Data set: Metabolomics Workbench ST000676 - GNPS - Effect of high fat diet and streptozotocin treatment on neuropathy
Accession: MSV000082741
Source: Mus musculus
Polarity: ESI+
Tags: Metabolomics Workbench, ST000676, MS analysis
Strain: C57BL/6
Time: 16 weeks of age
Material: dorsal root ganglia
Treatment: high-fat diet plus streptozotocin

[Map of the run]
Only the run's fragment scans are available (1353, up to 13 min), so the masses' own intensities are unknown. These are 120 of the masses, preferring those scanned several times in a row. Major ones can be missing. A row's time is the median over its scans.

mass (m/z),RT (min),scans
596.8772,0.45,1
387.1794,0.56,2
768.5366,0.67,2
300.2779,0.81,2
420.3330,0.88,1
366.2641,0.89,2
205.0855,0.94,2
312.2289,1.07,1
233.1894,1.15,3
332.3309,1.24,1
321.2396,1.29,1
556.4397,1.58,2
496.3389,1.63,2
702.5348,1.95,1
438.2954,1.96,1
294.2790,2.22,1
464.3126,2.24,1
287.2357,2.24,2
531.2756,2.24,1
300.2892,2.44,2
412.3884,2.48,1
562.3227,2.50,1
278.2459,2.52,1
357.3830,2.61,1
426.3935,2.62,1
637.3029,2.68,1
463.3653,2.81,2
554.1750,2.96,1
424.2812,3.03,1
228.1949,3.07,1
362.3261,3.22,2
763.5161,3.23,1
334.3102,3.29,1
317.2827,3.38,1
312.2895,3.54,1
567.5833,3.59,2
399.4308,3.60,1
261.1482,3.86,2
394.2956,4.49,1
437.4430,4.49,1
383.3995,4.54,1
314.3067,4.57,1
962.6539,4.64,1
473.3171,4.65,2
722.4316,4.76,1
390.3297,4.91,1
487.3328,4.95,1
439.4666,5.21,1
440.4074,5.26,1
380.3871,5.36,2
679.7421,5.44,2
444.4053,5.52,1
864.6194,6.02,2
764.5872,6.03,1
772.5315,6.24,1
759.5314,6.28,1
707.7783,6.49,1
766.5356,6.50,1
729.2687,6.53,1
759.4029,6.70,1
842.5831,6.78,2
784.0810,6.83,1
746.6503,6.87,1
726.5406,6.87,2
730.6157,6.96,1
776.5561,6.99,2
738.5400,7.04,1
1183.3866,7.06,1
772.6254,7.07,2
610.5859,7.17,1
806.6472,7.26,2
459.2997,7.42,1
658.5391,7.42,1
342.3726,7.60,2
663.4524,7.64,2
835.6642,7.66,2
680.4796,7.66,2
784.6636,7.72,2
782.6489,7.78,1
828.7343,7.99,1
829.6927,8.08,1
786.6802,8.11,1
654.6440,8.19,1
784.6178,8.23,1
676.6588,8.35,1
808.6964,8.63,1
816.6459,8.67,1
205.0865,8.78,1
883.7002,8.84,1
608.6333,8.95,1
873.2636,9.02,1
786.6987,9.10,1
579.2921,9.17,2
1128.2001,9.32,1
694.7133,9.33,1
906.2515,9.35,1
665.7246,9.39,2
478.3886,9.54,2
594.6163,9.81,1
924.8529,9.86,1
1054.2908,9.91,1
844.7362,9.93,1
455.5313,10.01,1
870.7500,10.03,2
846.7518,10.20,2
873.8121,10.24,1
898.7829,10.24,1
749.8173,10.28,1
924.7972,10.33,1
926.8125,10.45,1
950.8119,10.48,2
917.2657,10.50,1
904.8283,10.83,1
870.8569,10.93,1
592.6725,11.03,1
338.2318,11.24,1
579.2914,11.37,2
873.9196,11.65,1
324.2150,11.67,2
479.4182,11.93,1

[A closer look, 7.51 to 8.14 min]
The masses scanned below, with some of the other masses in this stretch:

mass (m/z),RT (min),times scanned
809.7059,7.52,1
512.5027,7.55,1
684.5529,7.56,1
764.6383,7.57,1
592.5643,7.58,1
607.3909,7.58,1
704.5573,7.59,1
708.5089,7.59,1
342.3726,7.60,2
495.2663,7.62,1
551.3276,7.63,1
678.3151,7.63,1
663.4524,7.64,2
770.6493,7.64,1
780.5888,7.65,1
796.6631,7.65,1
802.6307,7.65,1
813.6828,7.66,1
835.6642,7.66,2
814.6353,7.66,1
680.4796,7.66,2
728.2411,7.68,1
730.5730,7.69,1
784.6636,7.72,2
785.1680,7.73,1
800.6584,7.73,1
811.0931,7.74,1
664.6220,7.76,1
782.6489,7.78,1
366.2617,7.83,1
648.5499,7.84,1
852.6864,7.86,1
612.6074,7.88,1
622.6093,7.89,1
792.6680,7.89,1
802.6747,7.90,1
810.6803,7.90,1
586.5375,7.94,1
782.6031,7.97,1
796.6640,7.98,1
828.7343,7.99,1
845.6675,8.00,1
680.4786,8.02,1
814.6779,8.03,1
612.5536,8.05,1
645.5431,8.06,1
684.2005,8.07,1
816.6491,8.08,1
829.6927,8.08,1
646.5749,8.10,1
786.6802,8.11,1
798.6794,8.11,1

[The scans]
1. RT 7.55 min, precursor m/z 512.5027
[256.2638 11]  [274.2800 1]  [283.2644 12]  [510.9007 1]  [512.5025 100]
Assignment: Peaks explained: 283.2644 C18H35O2+, 256.2638 C16H34NO+. Composition C32H66NO3+; not identified further. Likely class: Fatty Acyls.

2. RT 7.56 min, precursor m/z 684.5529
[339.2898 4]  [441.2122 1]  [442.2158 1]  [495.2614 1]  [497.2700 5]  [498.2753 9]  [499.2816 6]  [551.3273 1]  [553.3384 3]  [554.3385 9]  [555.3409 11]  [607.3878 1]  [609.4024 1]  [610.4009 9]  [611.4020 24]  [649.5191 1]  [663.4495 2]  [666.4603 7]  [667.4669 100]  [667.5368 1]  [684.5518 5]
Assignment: Ion formula probably C43H74NO5+. Some main peaks are unassigned, so the spectrum may be mixed.

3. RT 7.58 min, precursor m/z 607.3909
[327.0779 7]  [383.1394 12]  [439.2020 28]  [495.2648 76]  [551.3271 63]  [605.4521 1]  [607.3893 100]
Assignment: Losses from the precursor: C4H8 to 551.3271. Fragment formulas: 551.3271 C34H48O4P+, 495.2648 C30H40O4P+, 439.2020 C26H32O4P+, 383.1394 C22H24O4P+. Ion C38H56O4P+, likely [M+H]+ of C38H55O4P; structure open.
Candidates for C38H55O4P [M+H]+, with the chance of each: CC(C)(C)c1ccc(OP(=O)(Oc2ccc(C(C)(C)C)cc2C(C)(C)C)Oc2ccc(C(C)(C)C)cc2C(C)(C)C)cc1 (in silico): 0.16; (2-tert-butylphenyl) bis(2,4-ditert-butylphenyl) phosphate, CC(C)(C)c1ccc(OP(=O)(Oc2ccccc2C(C)(C)C)Oc2ccc(C(C)(C)C)cc2C(C)(C)C)c(C(C)(C)C)c1: 0.04; none of these: 0.80

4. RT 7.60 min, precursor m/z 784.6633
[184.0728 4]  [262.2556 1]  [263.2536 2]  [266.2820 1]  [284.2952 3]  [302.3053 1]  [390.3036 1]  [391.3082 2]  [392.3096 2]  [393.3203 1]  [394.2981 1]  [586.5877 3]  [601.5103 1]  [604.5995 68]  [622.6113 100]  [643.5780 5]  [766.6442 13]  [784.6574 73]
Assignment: Losses from the precursor: C6H10O5 to 622.6113, C6H12O6 to 604.5995.

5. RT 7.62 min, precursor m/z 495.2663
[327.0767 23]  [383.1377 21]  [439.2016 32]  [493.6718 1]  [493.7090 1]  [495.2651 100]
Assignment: Assigned ions: 439.2016 C26H32O4P+, 383.1377 C22H24O4P+, 327.0767 C18H16O4P+. [M+H]+ of C30H39O4P; best candidate, uncertain: tris(4-tert-butylphenyl) phosphate, CC(C)(C)c1ccc(OP(=O)(Oc2ccc(C(C)(C)C)cc2)Oc2ccc(C(C)(C)C)cc2)cc1. Likely class: Organic phosphoric acids and derivatives.
Candidates for C30H39O4P [M+H]+, with the chance of each: tris(4-tert-butylphenyl) phosphate, CC(C)(C)c1ccc(OP(=O)(Oc2ccc(C(C)(C)C)cc2)Oc2ccc(C(C)(C)C)cc2)cc1: 0.52; Tris(tert-butylphenyl) phosphate, CC(C)(C)c1ccccc1OP(=O)(Oc1ccccc1C(C)(C)C)Oc1ccccc1C(C)(C)C: 0.09; tris[4-(2-methylpropyl)phenyl] phosphate, CC(C)Cc1ccc(OP(=O)(Oc2ccc(CC(C)C)cc2)Oc2ccc(CC(C)C)cc2)cc1: 0.06; none of these: 0.33

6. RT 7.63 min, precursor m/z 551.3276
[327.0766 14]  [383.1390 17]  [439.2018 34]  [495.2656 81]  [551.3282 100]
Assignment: Losses from the precursor: C4H8 to 495.2656. Assigned product ions: 495.2656 C30H40O4P+, 439.2018 C26H32O4P+, 383.1390 C22H24O4P+, 327.0766 C18H16O4P+. Ion C34H48O4P+, likely [M+H]+ of C34H47O4P; structure open.
Candidates for C34H47O4P [M+H]+, with the chance of each: bis(2,4-ditert-butylphenyl) phenyl phosphate, CC(C)(C)c1ccc(OP(=O)(Oc2ccccc2)Oc2ccc(C(C)(C)C)cc2C(C)(C)C)c(C(C)(C)C)c1: 0.28; CC(C)(C)c1ccc(OP(=O)(Oc2ccc(C(C)(C)C)cc2)Oc2ccc(C(C)(C)C)cc2C(C)(C)C)cc1 (in silico): 0.03; none of these: 0.69

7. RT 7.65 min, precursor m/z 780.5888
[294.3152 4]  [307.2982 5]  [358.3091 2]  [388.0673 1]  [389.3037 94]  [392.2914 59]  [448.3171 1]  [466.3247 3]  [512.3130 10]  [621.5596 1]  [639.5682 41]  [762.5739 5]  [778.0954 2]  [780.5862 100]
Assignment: Losses from the precursor: C2H8NO4P to 639.5682. Assigned product ions: 762.5739 C45H81NO6P+, 639.5682 C43H75O3+, 512.3130 C27H47NO6P+, 389.3037 C25H41O3+, 307.2982 C21H39O+, 294.3152 C20H40N+. A weak lead: PE O-40:5, C45H82NO7P, [M+H]+.

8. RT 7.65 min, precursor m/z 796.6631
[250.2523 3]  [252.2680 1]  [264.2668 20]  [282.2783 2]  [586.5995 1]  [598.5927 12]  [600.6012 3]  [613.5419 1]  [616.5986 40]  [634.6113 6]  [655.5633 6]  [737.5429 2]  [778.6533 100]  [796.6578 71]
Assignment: Losses from the precursor: H2O to 778.6533, C6H12O6 to 616.5986.

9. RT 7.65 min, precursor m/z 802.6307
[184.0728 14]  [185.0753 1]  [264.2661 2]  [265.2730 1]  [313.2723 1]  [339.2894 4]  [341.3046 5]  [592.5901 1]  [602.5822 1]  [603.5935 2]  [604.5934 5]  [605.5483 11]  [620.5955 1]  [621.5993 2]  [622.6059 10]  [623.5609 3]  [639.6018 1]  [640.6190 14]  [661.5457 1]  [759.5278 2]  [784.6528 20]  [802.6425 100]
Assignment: Fragments: 605.5483 C39H73O4+, 341.3046 C21H41O3+, 339.2894 C21H39O3+, 184.0728 C5H15NO4P+. PC 37:1, C45H88NO8P, [M+H]+; phosphatidylcholine by its class-specific fragments.

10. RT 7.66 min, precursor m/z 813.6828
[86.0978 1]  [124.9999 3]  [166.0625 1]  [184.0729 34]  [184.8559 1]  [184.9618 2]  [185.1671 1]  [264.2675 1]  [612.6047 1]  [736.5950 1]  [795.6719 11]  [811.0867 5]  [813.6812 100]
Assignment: Assigned ions: 795.6719 C47H92N2O5P+, 184.0729 C5H15NO4P+, 124.9999 C2H6O4P+. SM 42:2;O2, C47H93N2O6P, [M+H]+; sphingomyelin by its class-specific fragments. Only the total of carbons and double bonds is known.

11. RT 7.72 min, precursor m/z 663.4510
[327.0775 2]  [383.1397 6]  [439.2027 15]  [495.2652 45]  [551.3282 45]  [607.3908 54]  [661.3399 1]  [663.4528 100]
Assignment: Losses: C4H8 (butene) to 607.3908. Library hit: Tris(2,4-di-tert-butylphenyl)phosphate; C42H63O4P; [M+H]+; CC(C)(C)c1ccc(OP(=O)(Oc2ccc(C(C)(C)C)cc2C(C)(C)C)Oc2ccc(C(C)(C)C)cc2C(C)(C)C)c(C(C)(C)C)c1.

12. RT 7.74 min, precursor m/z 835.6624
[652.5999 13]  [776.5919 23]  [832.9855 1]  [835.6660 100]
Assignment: Comes out with scan 10, and together they fit one molecule, C47H93N2O6P, as [M+H]+ there and [M+Na]+ here. Lipid SM 42:2;O2 (C47H93N2O6P, [M+Na]+); chains and positions are not fixed.

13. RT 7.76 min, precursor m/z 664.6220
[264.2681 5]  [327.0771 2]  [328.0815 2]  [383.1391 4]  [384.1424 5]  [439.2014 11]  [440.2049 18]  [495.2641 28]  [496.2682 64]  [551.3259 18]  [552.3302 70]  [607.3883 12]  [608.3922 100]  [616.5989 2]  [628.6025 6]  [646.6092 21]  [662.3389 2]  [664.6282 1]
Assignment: Assigned product ions: 646.6092 C42H80NO3+, 628.6025 C42H78NO2+, 264.2681 C18H34N+. Ion formula probably C42H82NO4+. Some main peaks are unassigned, so the spectrum may be mixed.

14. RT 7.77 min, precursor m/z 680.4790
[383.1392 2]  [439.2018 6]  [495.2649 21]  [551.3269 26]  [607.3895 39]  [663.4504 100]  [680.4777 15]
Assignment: Appears at about the same time as scan 11, and the two masses fit one molecule, C42H63O4P, as [M+H]+ there and [M+NH4]+ here. Losses from the precursor: NH3 to 663.4504. Peaks explained: 663.4504 C42H64O4P+, 607.3895 C38H56O4P+, 551.3269 C34H48O4P+. [M+NH4]+ of C42H63O4P; best candidate, uncertain: Tris(2,4-di-tert-butylphenyl)phosphate, CC(C)(C)c1ccc(OP(=O)(Oc2ccc(C(C)(C)C)cc2C(C)(C)C)Oc2ccc(C(C)(C)C)cc2C(C)(C)C)c(C(C)(C)C)c1.
Candidates for C42H63O4P [M+NH4]+, with the chance of each: Tris(2,4-di-tert-butylphenyl)phosphate, CC(C)(C)c1ccc(OP(=O)(Oc2ccc(C(C)(C)C)cc2C(C)(C)C)Oc2ccc(C(C)(C)C)cc2C(C)(C)C)c(C(C)(C)C)c1: 0.61; tris(3,5-ditert-butylphenyl) phosphate, CC(C)(C)c1cc(OP(=O)(Oc2cc(C(C)(C)C)cc(C(C)(C)C)c2)Oc2cc(C(C)(C)C)cc(C(C)(C)C)c2)cc(C(C)(C)C)c1: 0.04; none of these: 0.35

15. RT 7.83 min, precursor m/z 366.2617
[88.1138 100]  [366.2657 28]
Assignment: Ion formula probably C21H36NO4+. This scan alone may not settle the call. Some main peaks are unassigned, so the spectrum may be mixed.

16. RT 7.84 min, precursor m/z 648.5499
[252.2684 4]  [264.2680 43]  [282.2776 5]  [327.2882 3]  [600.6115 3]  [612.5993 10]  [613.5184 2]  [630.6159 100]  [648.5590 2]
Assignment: Fragment formulas: 282.2776 C18H36NO+, 264.2680 C18H34N+. Ion formula probably C40H74NO5+. Some main peaks are unassigned, so the spectrum may be mixed.

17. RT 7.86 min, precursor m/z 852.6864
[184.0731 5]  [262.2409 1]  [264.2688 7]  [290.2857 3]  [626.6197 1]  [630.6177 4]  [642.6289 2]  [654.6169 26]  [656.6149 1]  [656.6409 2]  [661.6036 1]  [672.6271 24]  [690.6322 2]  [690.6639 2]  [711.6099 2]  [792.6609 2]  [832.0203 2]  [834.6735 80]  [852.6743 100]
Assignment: Losses from the precursor: H2O to 834.6735, C6H12O6 to 672.6271. Peaks explained: 672.6271 C44H82NO3+, 654.6169 C44H80NO2+, 264.2688 C18H34N+. Composition C50H94NO9+; not identified further.

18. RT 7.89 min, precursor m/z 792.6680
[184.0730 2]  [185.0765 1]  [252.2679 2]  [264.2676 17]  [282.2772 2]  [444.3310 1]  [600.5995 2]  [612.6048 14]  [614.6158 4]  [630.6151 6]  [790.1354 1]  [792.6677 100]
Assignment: Losses from the precursor: C6H10O5 to 630.6151, C6H12O6 to 612.6048. Peaks explained: 630.6151 C42H80NO2+, 612.6048 C42H78NO+, 282.2772 C18H36NO+, 264.2676 C18H34N+, 252.2679 C17H34N+. A weak lead: HexCer 42:2;O2, C48H91NO8, [M+H-H2O]+.

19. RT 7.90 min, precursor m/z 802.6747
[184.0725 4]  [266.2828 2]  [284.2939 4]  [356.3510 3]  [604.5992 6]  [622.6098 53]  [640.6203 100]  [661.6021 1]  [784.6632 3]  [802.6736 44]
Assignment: Losses from the precursor: C6H10O5 to 640.6203, C6H12O6 to 622.6098. Assigned ions: 640.6203 C40H82NO4+, 622.6098 C40H80NO3+, 604.5992 C40H78NO2+. Probably HexCer 40:0;O3, C46H91NO9, as [M+H]+.

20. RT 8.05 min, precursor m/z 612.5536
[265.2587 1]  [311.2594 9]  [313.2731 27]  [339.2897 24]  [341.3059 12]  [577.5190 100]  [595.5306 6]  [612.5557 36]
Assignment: Fragments: 577.5190 C37H69O4+, 341.3059 C21H41O3+, 339.2897 C21H39O3+, 313.2731 C19H37O3+. Lipid: DG 34:1 (C37H70O5, [M+NH4]+). Sum composition; the individual chains are not resolved.

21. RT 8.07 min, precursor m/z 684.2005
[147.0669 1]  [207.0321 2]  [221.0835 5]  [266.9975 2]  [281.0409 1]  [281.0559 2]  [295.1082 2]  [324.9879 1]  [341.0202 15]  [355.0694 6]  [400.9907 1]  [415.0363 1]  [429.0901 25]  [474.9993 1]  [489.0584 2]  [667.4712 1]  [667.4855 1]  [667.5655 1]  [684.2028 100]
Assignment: Reads as siloxane background ion.

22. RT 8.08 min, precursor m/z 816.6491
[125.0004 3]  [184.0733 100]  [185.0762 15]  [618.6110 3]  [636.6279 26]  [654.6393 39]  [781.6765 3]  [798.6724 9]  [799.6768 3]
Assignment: Peaks explained: 654.6393 C41H84NO4+, 184.0733 C5H15NO4P+. PC 38:1, C46H90NO8P, [M+H]+; phosphatidylcholine by its class-specific fragments. Only the total of carbons and double bonds is known.

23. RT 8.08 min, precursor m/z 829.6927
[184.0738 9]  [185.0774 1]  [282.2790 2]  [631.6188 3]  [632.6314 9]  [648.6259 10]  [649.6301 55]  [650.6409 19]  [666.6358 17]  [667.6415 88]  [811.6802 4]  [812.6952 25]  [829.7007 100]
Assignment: Losses from the precursor: C6H10O5 to 667.6415, C6H12O6 to 649.6301. A weak lead: HexCer 42:1;O3, C48H93NO9, [M+H]+. The selected precursor is its M+1 isotope peak.

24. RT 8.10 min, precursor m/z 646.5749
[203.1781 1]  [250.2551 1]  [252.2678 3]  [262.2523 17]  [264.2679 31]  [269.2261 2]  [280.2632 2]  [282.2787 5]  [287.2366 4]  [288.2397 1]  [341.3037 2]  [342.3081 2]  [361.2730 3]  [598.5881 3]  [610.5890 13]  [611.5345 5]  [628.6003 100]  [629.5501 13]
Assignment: Losses from the precursor: NH3 to 629.5501. Fragments: 629.5501 C41H73O4+, 611.5345 C41H71O3+, 264.2679 C18H34N+, 262.2523 C18H32N+. Composition C41H76NO4+; not identified further. Some main peaks are unassigned, so the spectrum may be mixed.

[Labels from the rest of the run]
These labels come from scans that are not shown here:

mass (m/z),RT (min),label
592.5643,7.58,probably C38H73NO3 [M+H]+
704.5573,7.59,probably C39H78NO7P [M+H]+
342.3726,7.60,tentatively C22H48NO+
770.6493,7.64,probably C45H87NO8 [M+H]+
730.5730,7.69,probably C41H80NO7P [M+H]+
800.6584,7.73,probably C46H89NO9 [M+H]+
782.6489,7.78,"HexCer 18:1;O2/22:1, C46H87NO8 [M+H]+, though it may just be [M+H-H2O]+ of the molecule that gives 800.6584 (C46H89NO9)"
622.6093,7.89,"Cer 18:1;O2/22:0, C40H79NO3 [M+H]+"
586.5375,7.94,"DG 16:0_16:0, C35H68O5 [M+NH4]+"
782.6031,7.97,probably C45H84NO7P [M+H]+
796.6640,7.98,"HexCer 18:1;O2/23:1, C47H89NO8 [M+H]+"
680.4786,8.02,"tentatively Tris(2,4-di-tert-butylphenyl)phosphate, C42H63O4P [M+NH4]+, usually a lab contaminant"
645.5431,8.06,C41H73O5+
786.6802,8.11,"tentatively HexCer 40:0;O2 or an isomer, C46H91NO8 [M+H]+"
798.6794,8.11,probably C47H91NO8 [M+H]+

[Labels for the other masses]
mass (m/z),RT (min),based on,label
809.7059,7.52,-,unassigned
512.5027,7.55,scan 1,C32H66NO3+
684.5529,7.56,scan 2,tentatively C43H74NO5+ (the spectrum may be mixed)
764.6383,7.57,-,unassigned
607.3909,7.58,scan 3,probably C38H55O4P [M+H]+
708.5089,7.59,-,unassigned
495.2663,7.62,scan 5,"tentatively tris(4-tert-butylphenyl) phosphate, C30H39O4P [M+H]+, usually a lab contaminant"
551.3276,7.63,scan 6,probably C34H47O4P [M+H]+
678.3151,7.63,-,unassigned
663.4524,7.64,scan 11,"putatively Tris(2,4-di-tert-butylphenyl)phosphate, C42H63O4P [M+H]+, usually a lab contaminant"
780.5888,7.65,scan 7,"tentatively PE O-40:5, C45H82NO7P [M+H]+"
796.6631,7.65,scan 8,unassigned
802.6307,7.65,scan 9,"PC 37:1, C45H88NO8P [M+H]+"
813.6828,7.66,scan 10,"SM 42:2;O2, C47H93N2O6P [M+H]+"
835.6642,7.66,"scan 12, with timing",probably [M+Na]+ of the molecule that gives 813.6828 (SM 42:2;O2)
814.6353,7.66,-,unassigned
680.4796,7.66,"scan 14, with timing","probably [M+NH4]+ of the molecule that gives 663.4524 (putatively Tris(2,4-di-tert-butylphenyl)phosphate), usually a lab contaminant"
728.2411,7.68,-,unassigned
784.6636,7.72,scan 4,unassigned
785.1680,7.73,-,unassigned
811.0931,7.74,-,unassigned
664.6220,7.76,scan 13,tentatively C42H82NO4+ (the spectrum may be mixed)
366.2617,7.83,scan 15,tentatively C21H36NO4+ (the spectrum may be mixed)
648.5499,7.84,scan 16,tentatively C40H74NO5+ (the spectrum may be mixed)
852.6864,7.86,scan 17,probably C50H94NO9+
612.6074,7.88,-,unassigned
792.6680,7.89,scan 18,"tentatively HexCer 42:2;O2, C48H91NO8 [M+H-H2O]+"
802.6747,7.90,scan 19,"likely HexCer 40:0;O3, C46H91NO9 [M+H]+"
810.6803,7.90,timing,probably [M+H]+ of the molecule that gives 792.6680 (tentatively HexCer 42:2;O2)
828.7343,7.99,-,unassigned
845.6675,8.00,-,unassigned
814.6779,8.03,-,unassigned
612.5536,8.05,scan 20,"DG 34:1, C37H70O5 [M+NH4]+"
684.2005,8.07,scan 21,probably a siloxane background ion
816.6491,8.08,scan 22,"PC 38:1, C46H90NO8P [M+H]+"
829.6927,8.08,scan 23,perhaps an isotope peak of C48H94NO9+
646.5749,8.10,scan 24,probably C41H76NO4+ (the spectrum may be mixed)

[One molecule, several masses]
- At 7.64 min, 2 masses probably come from one molecule, putatively Tris(2,4-di-tert-butylphenyl)phosphate (C42H63O4P), usually a lab contaminant: 663.4524 [M+H]+ and 680.4796 [M+NH4]+.
- At 7.66 min, 2 masses probably come from one molecule, SM 42:2;O2 (C47H93N2O6P): 813.6828 [M+H]+ and 835.6642 [M+Na]+.
- At 7.89 min, 2 masses probably come from one molecule, tentatively HexCer 42:2;O2 (C48H91NO8): 792.6680 [M+H-H2O]+ and 810.6803 [M+H]+.